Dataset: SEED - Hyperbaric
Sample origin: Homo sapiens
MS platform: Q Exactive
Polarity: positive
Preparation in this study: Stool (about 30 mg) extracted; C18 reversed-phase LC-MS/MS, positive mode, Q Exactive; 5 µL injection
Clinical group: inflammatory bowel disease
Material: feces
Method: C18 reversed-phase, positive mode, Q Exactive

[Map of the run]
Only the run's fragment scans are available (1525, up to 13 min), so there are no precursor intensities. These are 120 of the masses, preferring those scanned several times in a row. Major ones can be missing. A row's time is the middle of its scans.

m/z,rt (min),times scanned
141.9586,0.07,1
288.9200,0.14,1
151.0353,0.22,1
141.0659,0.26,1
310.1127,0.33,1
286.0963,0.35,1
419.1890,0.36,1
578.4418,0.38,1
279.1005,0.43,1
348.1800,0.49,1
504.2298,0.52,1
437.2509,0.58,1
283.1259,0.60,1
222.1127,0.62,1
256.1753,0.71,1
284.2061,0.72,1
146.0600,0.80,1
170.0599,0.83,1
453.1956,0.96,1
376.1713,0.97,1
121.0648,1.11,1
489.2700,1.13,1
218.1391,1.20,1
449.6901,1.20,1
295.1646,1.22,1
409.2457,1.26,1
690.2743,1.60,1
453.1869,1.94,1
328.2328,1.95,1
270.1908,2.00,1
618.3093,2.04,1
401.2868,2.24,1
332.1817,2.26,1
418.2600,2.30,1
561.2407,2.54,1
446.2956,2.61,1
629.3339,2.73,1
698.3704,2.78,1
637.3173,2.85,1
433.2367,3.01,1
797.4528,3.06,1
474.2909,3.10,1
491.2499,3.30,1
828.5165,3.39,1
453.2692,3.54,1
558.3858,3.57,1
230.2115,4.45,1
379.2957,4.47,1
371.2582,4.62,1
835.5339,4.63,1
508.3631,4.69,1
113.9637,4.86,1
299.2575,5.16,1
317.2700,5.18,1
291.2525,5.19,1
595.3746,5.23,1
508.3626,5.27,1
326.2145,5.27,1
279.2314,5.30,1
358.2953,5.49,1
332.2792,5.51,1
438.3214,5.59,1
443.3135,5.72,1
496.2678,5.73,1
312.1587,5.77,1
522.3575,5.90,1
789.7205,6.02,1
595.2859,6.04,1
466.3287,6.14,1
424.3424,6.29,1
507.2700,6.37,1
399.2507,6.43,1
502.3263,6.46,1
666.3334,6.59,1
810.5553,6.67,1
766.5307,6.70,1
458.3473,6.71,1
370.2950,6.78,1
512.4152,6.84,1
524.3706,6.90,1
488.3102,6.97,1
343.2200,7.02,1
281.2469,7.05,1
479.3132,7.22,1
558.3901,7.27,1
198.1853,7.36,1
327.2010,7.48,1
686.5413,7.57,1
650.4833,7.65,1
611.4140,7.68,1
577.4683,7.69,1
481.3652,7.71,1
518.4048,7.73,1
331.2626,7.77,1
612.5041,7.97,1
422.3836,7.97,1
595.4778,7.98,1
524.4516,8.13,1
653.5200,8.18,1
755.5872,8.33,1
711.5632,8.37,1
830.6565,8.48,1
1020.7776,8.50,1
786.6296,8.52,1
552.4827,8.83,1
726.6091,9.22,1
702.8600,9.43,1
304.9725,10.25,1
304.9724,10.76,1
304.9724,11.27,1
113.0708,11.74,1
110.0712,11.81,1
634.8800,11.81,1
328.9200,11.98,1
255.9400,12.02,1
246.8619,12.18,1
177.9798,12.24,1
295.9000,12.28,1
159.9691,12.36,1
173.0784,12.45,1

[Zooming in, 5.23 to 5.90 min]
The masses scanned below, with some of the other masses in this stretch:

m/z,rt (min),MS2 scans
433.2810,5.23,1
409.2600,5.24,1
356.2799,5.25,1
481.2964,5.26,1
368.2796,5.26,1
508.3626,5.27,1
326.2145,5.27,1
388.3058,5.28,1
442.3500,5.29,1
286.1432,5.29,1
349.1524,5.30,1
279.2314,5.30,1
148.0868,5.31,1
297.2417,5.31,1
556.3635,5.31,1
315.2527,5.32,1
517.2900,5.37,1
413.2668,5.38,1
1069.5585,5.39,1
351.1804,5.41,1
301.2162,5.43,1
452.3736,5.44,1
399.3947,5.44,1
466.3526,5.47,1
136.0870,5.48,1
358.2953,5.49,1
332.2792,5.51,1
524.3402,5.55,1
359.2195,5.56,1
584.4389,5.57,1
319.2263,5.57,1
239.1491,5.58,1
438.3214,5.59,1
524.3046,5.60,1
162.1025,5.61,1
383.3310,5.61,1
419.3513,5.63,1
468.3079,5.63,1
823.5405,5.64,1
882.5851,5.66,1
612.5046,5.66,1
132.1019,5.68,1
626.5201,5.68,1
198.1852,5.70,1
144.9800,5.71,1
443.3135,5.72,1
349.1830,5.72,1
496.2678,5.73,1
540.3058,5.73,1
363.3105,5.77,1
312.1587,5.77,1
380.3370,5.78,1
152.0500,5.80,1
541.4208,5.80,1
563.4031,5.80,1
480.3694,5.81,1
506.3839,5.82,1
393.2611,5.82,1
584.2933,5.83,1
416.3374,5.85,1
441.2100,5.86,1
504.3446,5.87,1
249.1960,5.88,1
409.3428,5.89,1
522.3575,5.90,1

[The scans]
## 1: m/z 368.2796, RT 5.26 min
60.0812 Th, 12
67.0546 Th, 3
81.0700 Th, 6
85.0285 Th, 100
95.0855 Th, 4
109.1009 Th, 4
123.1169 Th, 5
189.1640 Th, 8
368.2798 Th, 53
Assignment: CAR 14:2, C21H37NO4, [M+H]+; acylcarnitine by its class-specific fragments. Double-bond position and branching are not determined.
Fragment ions: 60.0812: C3H10N+; 81.0700: C6H9+; 85.0285: C4H5O2+; 109.1009: C8H13+; 123.1169: C9H15+; 189.1640: C14H21+ (loss of C7H17NO4); 368.2798: precursor

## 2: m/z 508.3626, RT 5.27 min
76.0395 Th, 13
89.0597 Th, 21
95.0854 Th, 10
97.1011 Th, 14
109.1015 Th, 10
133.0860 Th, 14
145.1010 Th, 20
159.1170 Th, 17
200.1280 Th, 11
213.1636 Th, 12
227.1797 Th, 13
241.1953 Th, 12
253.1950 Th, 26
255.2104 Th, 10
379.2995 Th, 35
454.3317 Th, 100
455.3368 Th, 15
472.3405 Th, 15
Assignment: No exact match. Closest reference: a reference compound, CC(CCCNCC(=O)O)C1CCC2C3C(O)CC4CC(O)CCC4(C)C3CC(O)C12C ([M+H]+ 452.3370), shifted by +56.0262 (+C3H4O). Ion C29H50NO6+, neutral C29H49NO6. The scaffold is a hypothesis.
Fragment ions: 95.0854: C7H11+; 109.1015: C8H13+; 145.1010: C11H13+; 159.1170: C12H15+; 200.1280: C10H18NO3+; 213.1636: C16H21+; 227.1797: C17H23+; 241.1953: C18H25+; 253.1950: C19H25+; 379.2995: C27H39O+; 454.3317: C29H44NO3+ (loss of 3 H2O); 472.3405: C29H46NO4+ (loss of 2 H2O)

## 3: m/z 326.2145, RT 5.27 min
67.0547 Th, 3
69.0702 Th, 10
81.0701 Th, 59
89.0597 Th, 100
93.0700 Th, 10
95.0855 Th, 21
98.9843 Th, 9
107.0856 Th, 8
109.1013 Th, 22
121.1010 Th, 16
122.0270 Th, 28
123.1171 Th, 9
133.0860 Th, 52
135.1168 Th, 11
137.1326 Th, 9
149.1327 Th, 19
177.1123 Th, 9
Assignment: Ion C18H32NO2S+, likely [M+H]+ of C18H31NO2S; structure open. Confidence 0.98. Class: Prenol lipids.
Candidates for C18H31NO2S [M+H]+, with the chance of each: S-farnesylcysteine, CC(C)=CCCC(C)=CCCC(C)=CCSCC(N)C(=O)O, p=28%; CC(C)=CCCC(C)=CCCC(C)=CCOC(=O)C(N)CS, p=11%; CC(C)=CCCC(C)=CCCC(C)=CCNC(CS)C(=O)O, p=5%; CC=C(C)CC(C=C(C)CCC=C(C)C)OC(=O)C(N)CS, p=4%; CC(C)=CCCC(C)=CCCC(C)=CCSCCC(=O)NO, p=4%; not listed, p=48%
Fragment ions: 69.0702: C5H9+; 81.0701: C6H9+; 93.0700: C7H9+; 95.0855: C7H11+; 107.0856: C8H11+; 109.1013: C8H13+; 121.1010: C9H13+; 122.0270: C3H8NO2S+; 123.1171: C9H15+; 135.1168: C10H15+ (loss of C8H17NO2S); 137.1326: C10H17+ (loss of C8H15NO2S); 149.1327: C11H17+ (loss of C7H15NO2S)

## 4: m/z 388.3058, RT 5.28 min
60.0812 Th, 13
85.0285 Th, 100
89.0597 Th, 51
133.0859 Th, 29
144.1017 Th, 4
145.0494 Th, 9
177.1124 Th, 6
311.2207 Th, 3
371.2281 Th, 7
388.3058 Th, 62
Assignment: acylcarnitine; CAR 14:0;O; C21H41NO5; [M+H]+. The places of the oxygens and of any double bond are not determined.
Fragment ions: 60.0812: C3H10N+; 85.0285: C4H5O2+; 145.0494: C6H9O4+; 388.3058: precursor

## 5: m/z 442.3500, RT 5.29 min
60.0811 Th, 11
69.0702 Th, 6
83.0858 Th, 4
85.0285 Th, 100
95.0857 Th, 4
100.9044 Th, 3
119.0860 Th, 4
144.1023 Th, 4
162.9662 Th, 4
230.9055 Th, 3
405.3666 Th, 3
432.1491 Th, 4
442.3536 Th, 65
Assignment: Lipid CAR 18:1;O (C25H47NO5, [M+H]+); chains and positions are not fixed. Confidence 0.92.
Fragment ions: 60.0811: C3H10N+; 69.0702: C5H9+; 85.0285: C4H5O2+; 95.0857: C7H11+; 442.3536: precursor

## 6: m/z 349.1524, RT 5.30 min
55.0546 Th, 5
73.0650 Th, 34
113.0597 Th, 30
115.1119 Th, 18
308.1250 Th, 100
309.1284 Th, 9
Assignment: Low-mass fragments fit 115.1119 C7H15O+, 113.0597 C6H9O2+, 73.0650 C4H9O+, 55.0546 C4H7+. Formula candidates: C14H26N2O6P+ 0.09. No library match.

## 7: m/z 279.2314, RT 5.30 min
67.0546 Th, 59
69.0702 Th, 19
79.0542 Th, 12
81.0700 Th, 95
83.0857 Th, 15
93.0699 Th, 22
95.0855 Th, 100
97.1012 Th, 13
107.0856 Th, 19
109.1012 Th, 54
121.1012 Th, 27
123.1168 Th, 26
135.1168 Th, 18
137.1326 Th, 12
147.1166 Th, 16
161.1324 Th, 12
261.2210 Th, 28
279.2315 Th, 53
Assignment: Composition C18H31O2+; not identified further. Confidence 1.00. Class: Fatty Acyls.
Fragment ions: 67.0546: C5H7+; 69.0702: C5H9+; 79.0542: C6H7+; 81.0700: C6H9+ (loss of C12H22O2); 83.0857: C6H11+ (loss of C12H20O2); 93.0699: C7H9+ (loss of C11H22O2); 95.0855: C7H11+ (loss of C11H20O2); 97.1012: C7H13+ (loss of C11H18O2); 107.0856: C8H11+ (loss of C10H20O2); 109.1012: C8H13+ (loss of C10H18O2); 121.1012: C9H13+ (loss of C9H18O2); 123.1168: C9H15+ (loss of C9H16O2); 135.1168: C10H15+ (loss of C8H16O2); 137.1326: C10H17+ (loss of C8H14O2); 147.1166: C11H15+ (loss of C7H16O2); 161.1324: C12H17+ (loss of C6H14O2); 261.2210: C18H29O+ (loss of H2O); 279.2315: precursor

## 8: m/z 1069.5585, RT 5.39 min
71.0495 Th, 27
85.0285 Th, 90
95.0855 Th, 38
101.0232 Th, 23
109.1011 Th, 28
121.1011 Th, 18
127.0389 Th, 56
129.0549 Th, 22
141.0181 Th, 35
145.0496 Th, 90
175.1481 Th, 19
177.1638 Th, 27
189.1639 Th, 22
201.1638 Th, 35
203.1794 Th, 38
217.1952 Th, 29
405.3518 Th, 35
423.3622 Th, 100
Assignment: [M+H]+ of C54H84O21; probably Soyasaponin bg, CC1=C(O)C(=O)CC(OC2CC(C)(C)CC3C4=CCC5C6(C)CCC(OC7OC(C(=O)O)C(O)C(O)C7OC7OC(CO)C(O)C(O)C7OC7OC(C)C(O)C(O)C7O)C(C)(CO)C6CCC5(C)C4(C)CCC23C)O1 or a near isomer. Confidence 0.89.
Candidates, with the chance of each: Soyasaponin bg, CC1=C(O)C(=O)CC(OC2CC(C)(C)CC3C4=CCC5C6(C)CCC(OC7OC(C(=O)O)C(O)C(O)C7OC7OC(CO)C(O)C(O)C7OC7OC(C)C(O)C(O)C7O)C(C)(CO)C6CCC5(C)C4(C)CCC23C)O1 as [M+H]+, p=21%; Primulic acid, CC1OC(OC2C(OC3CCC4(C)C(CCC5(C)C4CC=C4C6CC(C)(C)CCC6(CO)C(O)CC45C)C3(C)C)OC(C(=O)O)C(OC3OC(COC4OC(CO)C(O)C(O)C4O)C(O)C(O)C3O)C2O)C(O)C(O)C1O as [M+H-2H2O]+, p=3%; not listed, p=76%
Fragment ions: 71.0495: C4H7O+; 85.0285: C4H5O2+; 95.0855: C7H11+; 101.0232: C4H5O3+; 109.1011: C8H13+; 121.1011: C9H13+; 127.0389: C6H7O3+; 129.0549: C6H9O3+; 141.0181: C6H5O4+; 145.0496: C6H9O4+; 175.1481: C13H19+; 177.1638: C13H21+; 189.1639: C14H21+; 201.1638: C15H21+; 203.1794: C15H23+; 217.1952: C16H25+; 405.3518: C30H45+; 423.3622: C30H47O+

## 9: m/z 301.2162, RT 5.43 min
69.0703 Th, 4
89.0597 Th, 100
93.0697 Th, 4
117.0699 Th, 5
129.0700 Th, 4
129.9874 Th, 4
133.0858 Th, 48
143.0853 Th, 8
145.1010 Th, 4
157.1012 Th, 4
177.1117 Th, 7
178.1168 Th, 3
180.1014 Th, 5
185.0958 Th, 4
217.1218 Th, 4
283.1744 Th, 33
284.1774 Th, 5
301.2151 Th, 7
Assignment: Ion formula probably C20H29O2+. Confidence 0.73.
Fragment ions: 93.0697: C7H9+; 117.0699: C9H9+ (loss of C11H20O2); 129.0700: C10H9+ (loss of C10H20O2); 143.0853: C11H11+ (loss of C9H18O2); 145.1010: C11H13+ (loss of C9H16O2); 185.0958: C13H13O+ (loss of C7H16O); 301.2151: precursor

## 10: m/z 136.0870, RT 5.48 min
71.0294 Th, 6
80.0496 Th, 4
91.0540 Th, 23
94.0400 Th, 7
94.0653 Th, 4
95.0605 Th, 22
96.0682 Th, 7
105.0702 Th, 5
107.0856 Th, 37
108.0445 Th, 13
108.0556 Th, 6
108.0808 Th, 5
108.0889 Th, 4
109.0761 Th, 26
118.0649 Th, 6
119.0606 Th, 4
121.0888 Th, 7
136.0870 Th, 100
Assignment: Ion formula probably C7H10N3+.

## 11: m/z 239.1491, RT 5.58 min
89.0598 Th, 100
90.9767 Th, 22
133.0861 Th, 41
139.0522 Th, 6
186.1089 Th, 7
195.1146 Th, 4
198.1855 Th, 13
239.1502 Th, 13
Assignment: [M+H]+ of C10H22O6; best candidate, uncertain: pentaethylene glycol, OCCOCCOCCOCCOCCO. The call may need more than this one scan. Confidence 0.52.
Candidates for C10H22O6 [M+H]+, with the chance of each: pentaethylene glycol, OCCOCCOCCOCCOCCO, p=52%; not listed, p=48%
Fragment ions: 89.0598: C4H9O2+ (loss of C6H14O4); 133.0861: C6H13O3+ (loss of C4H10O3); 239.1502: precursor

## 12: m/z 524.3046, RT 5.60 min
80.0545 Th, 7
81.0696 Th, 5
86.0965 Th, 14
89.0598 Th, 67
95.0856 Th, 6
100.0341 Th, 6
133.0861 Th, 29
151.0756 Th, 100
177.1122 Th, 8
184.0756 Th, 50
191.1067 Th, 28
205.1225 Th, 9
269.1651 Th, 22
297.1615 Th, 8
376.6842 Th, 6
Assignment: Formula candidates: C28H46NO6S+ 0.71. Assuming C28H46NO6S+: fragment formulas: 205.1225 C13H17O2+, 191.1067 C12H15O2+, 184.0756 C12H10NO+, 151.0756 C9H11O2+, 95.0856 C7H11+, 86.0965 C5H12N+, 81.0696 C6H9+. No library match.

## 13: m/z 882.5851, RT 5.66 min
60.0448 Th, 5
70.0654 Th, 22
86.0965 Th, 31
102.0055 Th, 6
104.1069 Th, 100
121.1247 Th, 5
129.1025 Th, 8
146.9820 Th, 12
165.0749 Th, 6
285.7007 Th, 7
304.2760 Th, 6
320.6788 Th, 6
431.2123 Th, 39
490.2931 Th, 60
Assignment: Low-mass fragments fit 129.1025 C6H13N2O+, 104.1069 C5H14NO+, 86.0965 C5H12N+, 70.0654 C4H8N+. Possible markers: 104.1069 (choline), 86.0965 (leucine or isoleucine immonium), 70.0654 (proline immonium). Formula: undetermined. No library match.

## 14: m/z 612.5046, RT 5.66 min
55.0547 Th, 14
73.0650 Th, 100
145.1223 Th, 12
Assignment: Low-mass fragments fit 145.1223 C8H17O2+, 73.0650 C4H9O+, 55.0547 C4H7+. Formula: undetermined. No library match.

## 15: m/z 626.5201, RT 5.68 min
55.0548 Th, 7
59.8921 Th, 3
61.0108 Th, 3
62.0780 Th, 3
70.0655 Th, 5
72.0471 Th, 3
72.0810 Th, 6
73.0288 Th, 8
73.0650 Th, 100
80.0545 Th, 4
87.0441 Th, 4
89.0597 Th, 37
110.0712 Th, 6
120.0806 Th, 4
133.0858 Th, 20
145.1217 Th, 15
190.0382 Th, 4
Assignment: Ion formula probably C33H72NO9+. Confidence 0.50.
Candidates for C33H68O9 [M+NH4]+, with the chance of each: CCCCCCCCCCCCCCCCCOCCOCCOCCOCCOCCOCCOCCOCCO, p=10%; CCCCCCCCCCOCCOCCOCCOCCOCCOCCOCCOCCOCCCCCCC, p=4%; not listed, p=86%
Fragment ions: 55.0548: C4H7+; 73.0288: C3H5O2+; 73.0650: C4H9O+; 87.0441: C4H7O2+; 145.1217: C8H17O2+

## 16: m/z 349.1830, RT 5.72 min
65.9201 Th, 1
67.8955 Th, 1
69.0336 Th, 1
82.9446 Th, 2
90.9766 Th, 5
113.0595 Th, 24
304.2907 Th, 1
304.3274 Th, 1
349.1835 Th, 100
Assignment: [M+Na]+ of C14H30O8; best candidate, uncertain: heptaethylene glycol, OCCOCCOCCOCCOCCOCCOCCO. This ion alone may not settle the call. Confidence 0.66.
Fragment ions: 69.0336: C4H5O+; 113.0595: C6H9O2+; 349.1835: precursor

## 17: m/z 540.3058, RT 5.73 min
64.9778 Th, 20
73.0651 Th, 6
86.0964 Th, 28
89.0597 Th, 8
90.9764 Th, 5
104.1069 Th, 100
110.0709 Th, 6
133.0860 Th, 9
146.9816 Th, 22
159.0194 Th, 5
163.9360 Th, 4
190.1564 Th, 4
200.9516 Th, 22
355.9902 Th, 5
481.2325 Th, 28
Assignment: Ion C26H48NNaO7P+, likely [M+Na]+ of C26H48NO7P; structure open. Confidence 0.90. Class: Glycerophospholipids. A better scan would help confirm this.
Fragment ions: 73.0651: C4H9O+; 86.0964: C5H12N+; 104.1069: C5H14NO+; 146.9816: C2H5NaO4P+; 190.1564: C11H21NNa+; 481.2325: C23H39NaO7P+ (loss of C3H9N)

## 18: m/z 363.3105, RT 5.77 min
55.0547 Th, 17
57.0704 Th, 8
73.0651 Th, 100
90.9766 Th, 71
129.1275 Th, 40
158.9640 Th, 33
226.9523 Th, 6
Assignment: Ion formula probably C20H43O5+. Confidence 0.74.
Candidates for C20H42O5 [M+H]+, with the chance of each: 6-[4-[4-(6-hydroxyhexoxy)butoxy]butoxy]hexan-1-ol, OCCCCCCOCCCCOCCCCOCCCCCCO, p=9%; 1-ethoxy-4-[4-[4-(4-ethoxybutoxy)butoxy]butoxy]butane, CCOCCCCOCCCCOCCCCOCCCCOCC, p=8%; 4-[4-[4-(4-butoxybutoxy)butoxy]butoxy]butan-1-ol, CCCCOCCCCOCCCCOCCCCOCCCCO, p=6%; 3,6,9,12-Tetraoxatetracosan-1-ol, CCCCCCCCCCCCOCCOCCOCCOCCO, p=5%; not listed, p=72%
Fragment ions: 55.0547: C4H7+; 57.0704: C4H9+; 73.0651: C4H9O+; 129.1275: C8H17O+

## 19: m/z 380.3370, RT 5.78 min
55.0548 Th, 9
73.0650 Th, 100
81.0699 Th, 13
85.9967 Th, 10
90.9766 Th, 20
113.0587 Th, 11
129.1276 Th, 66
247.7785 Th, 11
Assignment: Ion formula probably C20H46NO5+. This ion alone may not settle the call. Confidence 0.68.
Fragment ions: 55.0548: C4H7+; 73.0650: C4H9O+; 81.0699: C6H9+; 129.1276: C8H17O+

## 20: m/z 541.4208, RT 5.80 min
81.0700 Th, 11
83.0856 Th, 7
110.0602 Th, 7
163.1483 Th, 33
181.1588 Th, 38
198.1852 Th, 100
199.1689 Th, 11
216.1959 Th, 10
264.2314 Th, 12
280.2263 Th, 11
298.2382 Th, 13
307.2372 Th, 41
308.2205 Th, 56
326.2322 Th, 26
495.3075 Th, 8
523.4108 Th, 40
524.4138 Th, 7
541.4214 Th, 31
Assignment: [M+H]+ of C30H56N2O6; probably O=C(O)CCCCCCCCCCCNC(=O)CCCCC(=O)NCCCCCCCCCCCC(=O)O or a near isomer. Confidence 0.74.
Fragment ions: 81.0700: C6H9+; 83.0856: C6H11+; 110.0602: C6H8NO+; 163.1483: C12H19+; 181.1588: C12H21O+; 198.1852: C12H24NO+; 199.1689: C12H23O2+; 216.1959: C12H26NO2+; 264.2314: C17H30NO+; 280.2263: C17H30NO2+; 298.2382: C17H32NO3+; 307.2372: C18H31N2O2+; 326.2322: C18H32NO4+; 523.4108: C30H55N2O5+ (loss of H2O); 541.4214: precursor

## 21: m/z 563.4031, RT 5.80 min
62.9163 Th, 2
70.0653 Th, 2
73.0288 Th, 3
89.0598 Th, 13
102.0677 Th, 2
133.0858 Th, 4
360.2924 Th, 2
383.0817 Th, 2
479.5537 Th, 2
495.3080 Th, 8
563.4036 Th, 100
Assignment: Elutes with scan 20, and the two masses fit one molecule, C30H56N2O6, as [M+H]+ there and [M+Na]+ here. [M+Na]+ of C30H56N2O6; a weak lead is O=C(O)CCCCCCCCCCCNC(=O)CCCCC(=O)NCCCCCCCCCCCC(=O)O or something close to it. This ion alone may not settle the call. Confidence 0.69.
Fragment ions: 70.0653: C4H8N+; 73.0288: C3H5O2+; 563.4036: precursor

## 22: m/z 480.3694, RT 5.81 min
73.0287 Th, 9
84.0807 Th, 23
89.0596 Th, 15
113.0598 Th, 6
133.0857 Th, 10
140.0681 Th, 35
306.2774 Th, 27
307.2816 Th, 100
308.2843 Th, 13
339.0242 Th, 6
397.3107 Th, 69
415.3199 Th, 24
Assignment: Ion formula probably C28H50NO5+. A better scan would help confirm this.

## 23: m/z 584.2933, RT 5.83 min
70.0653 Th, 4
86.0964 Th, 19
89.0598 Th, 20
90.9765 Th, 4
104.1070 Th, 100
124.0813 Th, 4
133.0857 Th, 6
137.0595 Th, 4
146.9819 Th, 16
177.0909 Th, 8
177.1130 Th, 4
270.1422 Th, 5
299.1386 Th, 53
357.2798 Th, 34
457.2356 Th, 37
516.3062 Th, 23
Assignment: Low-mass fragments fit 133.0857 C6H13O3+, 104.1070 C5H14NO+, 89.0598 C4H9O2+, 86.0964 C5H12N+. Possible markers: 104.1070 (choline), 89.0598 (polyethylene glycol unit), 86.0964 (leucine or isoleucine immonium). Formula: undetermined. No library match.

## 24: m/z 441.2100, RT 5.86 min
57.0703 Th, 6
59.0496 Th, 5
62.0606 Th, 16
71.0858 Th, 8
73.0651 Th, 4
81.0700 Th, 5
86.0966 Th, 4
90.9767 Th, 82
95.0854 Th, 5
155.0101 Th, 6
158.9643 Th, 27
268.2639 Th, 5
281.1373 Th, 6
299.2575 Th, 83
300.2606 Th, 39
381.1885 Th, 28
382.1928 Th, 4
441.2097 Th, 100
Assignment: Neutral losses: C2H4O2 to 381.1885. Low-mass fragments fit 95.0854 C7H11+, 81.0700 C6H9+, 71.0858 C5H11+, 62.0606 C2H8NO+, 59.0496 C3H7O+, 57.0703 C4H9+. Formula: undetermined. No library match.

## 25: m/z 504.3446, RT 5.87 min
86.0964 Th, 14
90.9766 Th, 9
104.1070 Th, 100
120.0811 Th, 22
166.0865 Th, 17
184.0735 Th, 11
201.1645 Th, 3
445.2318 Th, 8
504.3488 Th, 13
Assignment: Ion C26H51NO6P+, likely [M+H]+ of C26H50NO6P; structure open. Confidence 0.84. Class: Glycerophospholipids.
Fragment ions: 86.0964: C5H12N+; 104.1070: C5H14NO+; 120.0811: C8H10N+; 166.0865: C9H12NO2+; 184.0735: C5H15NO4P+; 504.3488: precursor

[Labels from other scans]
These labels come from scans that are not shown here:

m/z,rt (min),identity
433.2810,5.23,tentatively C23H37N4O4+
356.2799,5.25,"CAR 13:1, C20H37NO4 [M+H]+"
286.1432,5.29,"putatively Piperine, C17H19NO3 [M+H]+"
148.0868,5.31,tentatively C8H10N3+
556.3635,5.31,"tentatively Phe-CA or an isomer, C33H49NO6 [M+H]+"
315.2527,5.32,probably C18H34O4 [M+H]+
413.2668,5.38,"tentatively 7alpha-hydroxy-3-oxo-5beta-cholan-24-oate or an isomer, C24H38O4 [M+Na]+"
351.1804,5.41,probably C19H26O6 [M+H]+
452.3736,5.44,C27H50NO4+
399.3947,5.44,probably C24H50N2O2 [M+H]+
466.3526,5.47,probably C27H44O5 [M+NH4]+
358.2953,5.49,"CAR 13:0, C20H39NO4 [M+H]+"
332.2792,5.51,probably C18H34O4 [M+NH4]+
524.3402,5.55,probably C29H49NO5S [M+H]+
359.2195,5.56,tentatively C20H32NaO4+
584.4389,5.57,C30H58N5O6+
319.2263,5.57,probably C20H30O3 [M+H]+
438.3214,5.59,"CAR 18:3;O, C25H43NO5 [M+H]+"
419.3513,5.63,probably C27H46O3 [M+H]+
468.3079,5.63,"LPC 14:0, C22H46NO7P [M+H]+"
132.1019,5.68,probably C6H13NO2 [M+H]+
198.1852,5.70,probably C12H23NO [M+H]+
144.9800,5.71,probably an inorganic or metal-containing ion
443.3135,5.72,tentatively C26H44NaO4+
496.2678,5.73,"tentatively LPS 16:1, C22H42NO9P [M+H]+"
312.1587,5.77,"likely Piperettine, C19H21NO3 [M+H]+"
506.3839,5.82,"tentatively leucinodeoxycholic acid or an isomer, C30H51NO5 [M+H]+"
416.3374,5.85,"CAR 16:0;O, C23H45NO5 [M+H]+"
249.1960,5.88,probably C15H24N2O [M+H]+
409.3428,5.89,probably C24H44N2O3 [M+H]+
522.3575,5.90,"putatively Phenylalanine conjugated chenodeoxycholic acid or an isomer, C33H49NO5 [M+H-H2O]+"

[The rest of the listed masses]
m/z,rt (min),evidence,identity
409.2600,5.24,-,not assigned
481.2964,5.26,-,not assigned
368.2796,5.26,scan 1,"CAR 14:2, C21H37NO4 [M+H]+"
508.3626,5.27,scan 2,probably C29H49NO6 [M+H]+
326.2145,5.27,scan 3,probably C18H31NO2S [M+H]+
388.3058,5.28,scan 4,"CAR 14:0;O, C21H41NO5 [M+H]+"
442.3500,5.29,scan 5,"CAR 18:1;O, C25H47NO5 [M+H]+"
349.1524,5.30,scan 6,not assigned
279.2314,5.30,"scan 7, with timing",probably [M+H-2H2O]+ of the molecule that gives 315.2527 (C18H34O4)
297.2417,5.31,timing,probably [M+H-H2O]+ of the molecule that gives 315.2527 (C18H34O4)
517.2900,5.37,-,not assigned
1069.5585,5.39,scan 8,"likely Soyasaponin bg or an isomer, C54H84O21 [M+H]+"
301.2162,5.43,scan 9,tentatively C20H29O2+
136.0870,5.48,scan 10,tentatively C7H10N3+
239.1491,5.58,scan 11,"tentatively pentaethylene glycol, C10H22O6 [M+H]+, usually a lab contaminant"
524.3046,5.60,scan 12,not assigned
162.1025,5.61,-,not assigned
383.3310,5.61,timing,probably [M+H-2H2O]+ of the molecule that gives 419.3513 (C27H46O3)
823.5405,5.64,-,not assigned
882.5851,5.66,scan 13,not assigned
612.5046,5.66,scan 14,not assigned
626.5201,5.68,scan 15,tentatively C33H72NO9+
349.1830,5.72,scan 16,"tentatively heptaethylene glycol, C14H30O8 [M+Na]+, usually a lab contaminant"
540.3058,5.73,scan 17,probably C26H48NO7P [M+Na]+
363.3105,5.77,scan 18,tentatively C20H43O5+
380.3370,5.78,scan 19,tentatively C20H46NO5+
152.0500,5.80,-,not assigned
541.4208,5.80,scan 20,"likely O=C(O)CCCCCCCCCCCNC(=O)CCCCC(=O)NCCCCCCCCCCCC(=O)O or an isomer, C30H56N2O6 [M+H]+"
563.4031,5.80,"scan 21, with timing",probably [M+Na]+ of the molecule that gives 541.4208 (C30H56N2O6)
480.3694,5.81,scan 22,tentatively C28H50NO5+
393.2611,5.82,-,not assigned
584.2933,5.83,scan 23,not assigned
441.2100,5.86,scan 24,not assigned
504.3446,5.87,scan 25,probably C26H50NO6P [M+H]+

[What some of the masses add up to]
- At 5.32 min, 3 masses probably come from one molecule, C18H34O4: 315.2527 [M+H]+, 297.2417 [M+H-H2O]+ and 279.2314 [M+H-2H2O]+.
- At 5.63 min, 2 masses probably come from one molecule, C27H46O3: 419.3513 [M+H]+ and 383.3310 [M+H-2H2O]+.
- At 5.80 min, 2 masses probably come from one molecule, likely O=C(O)CCCCCCCCCCCNC(=O)CCCCC(=O)NCCCCCCCCCCCC(=O)O or an isomer (C30H56N2O6): 541.4208 [M+H]+ and 563.4031 [M+Na]+.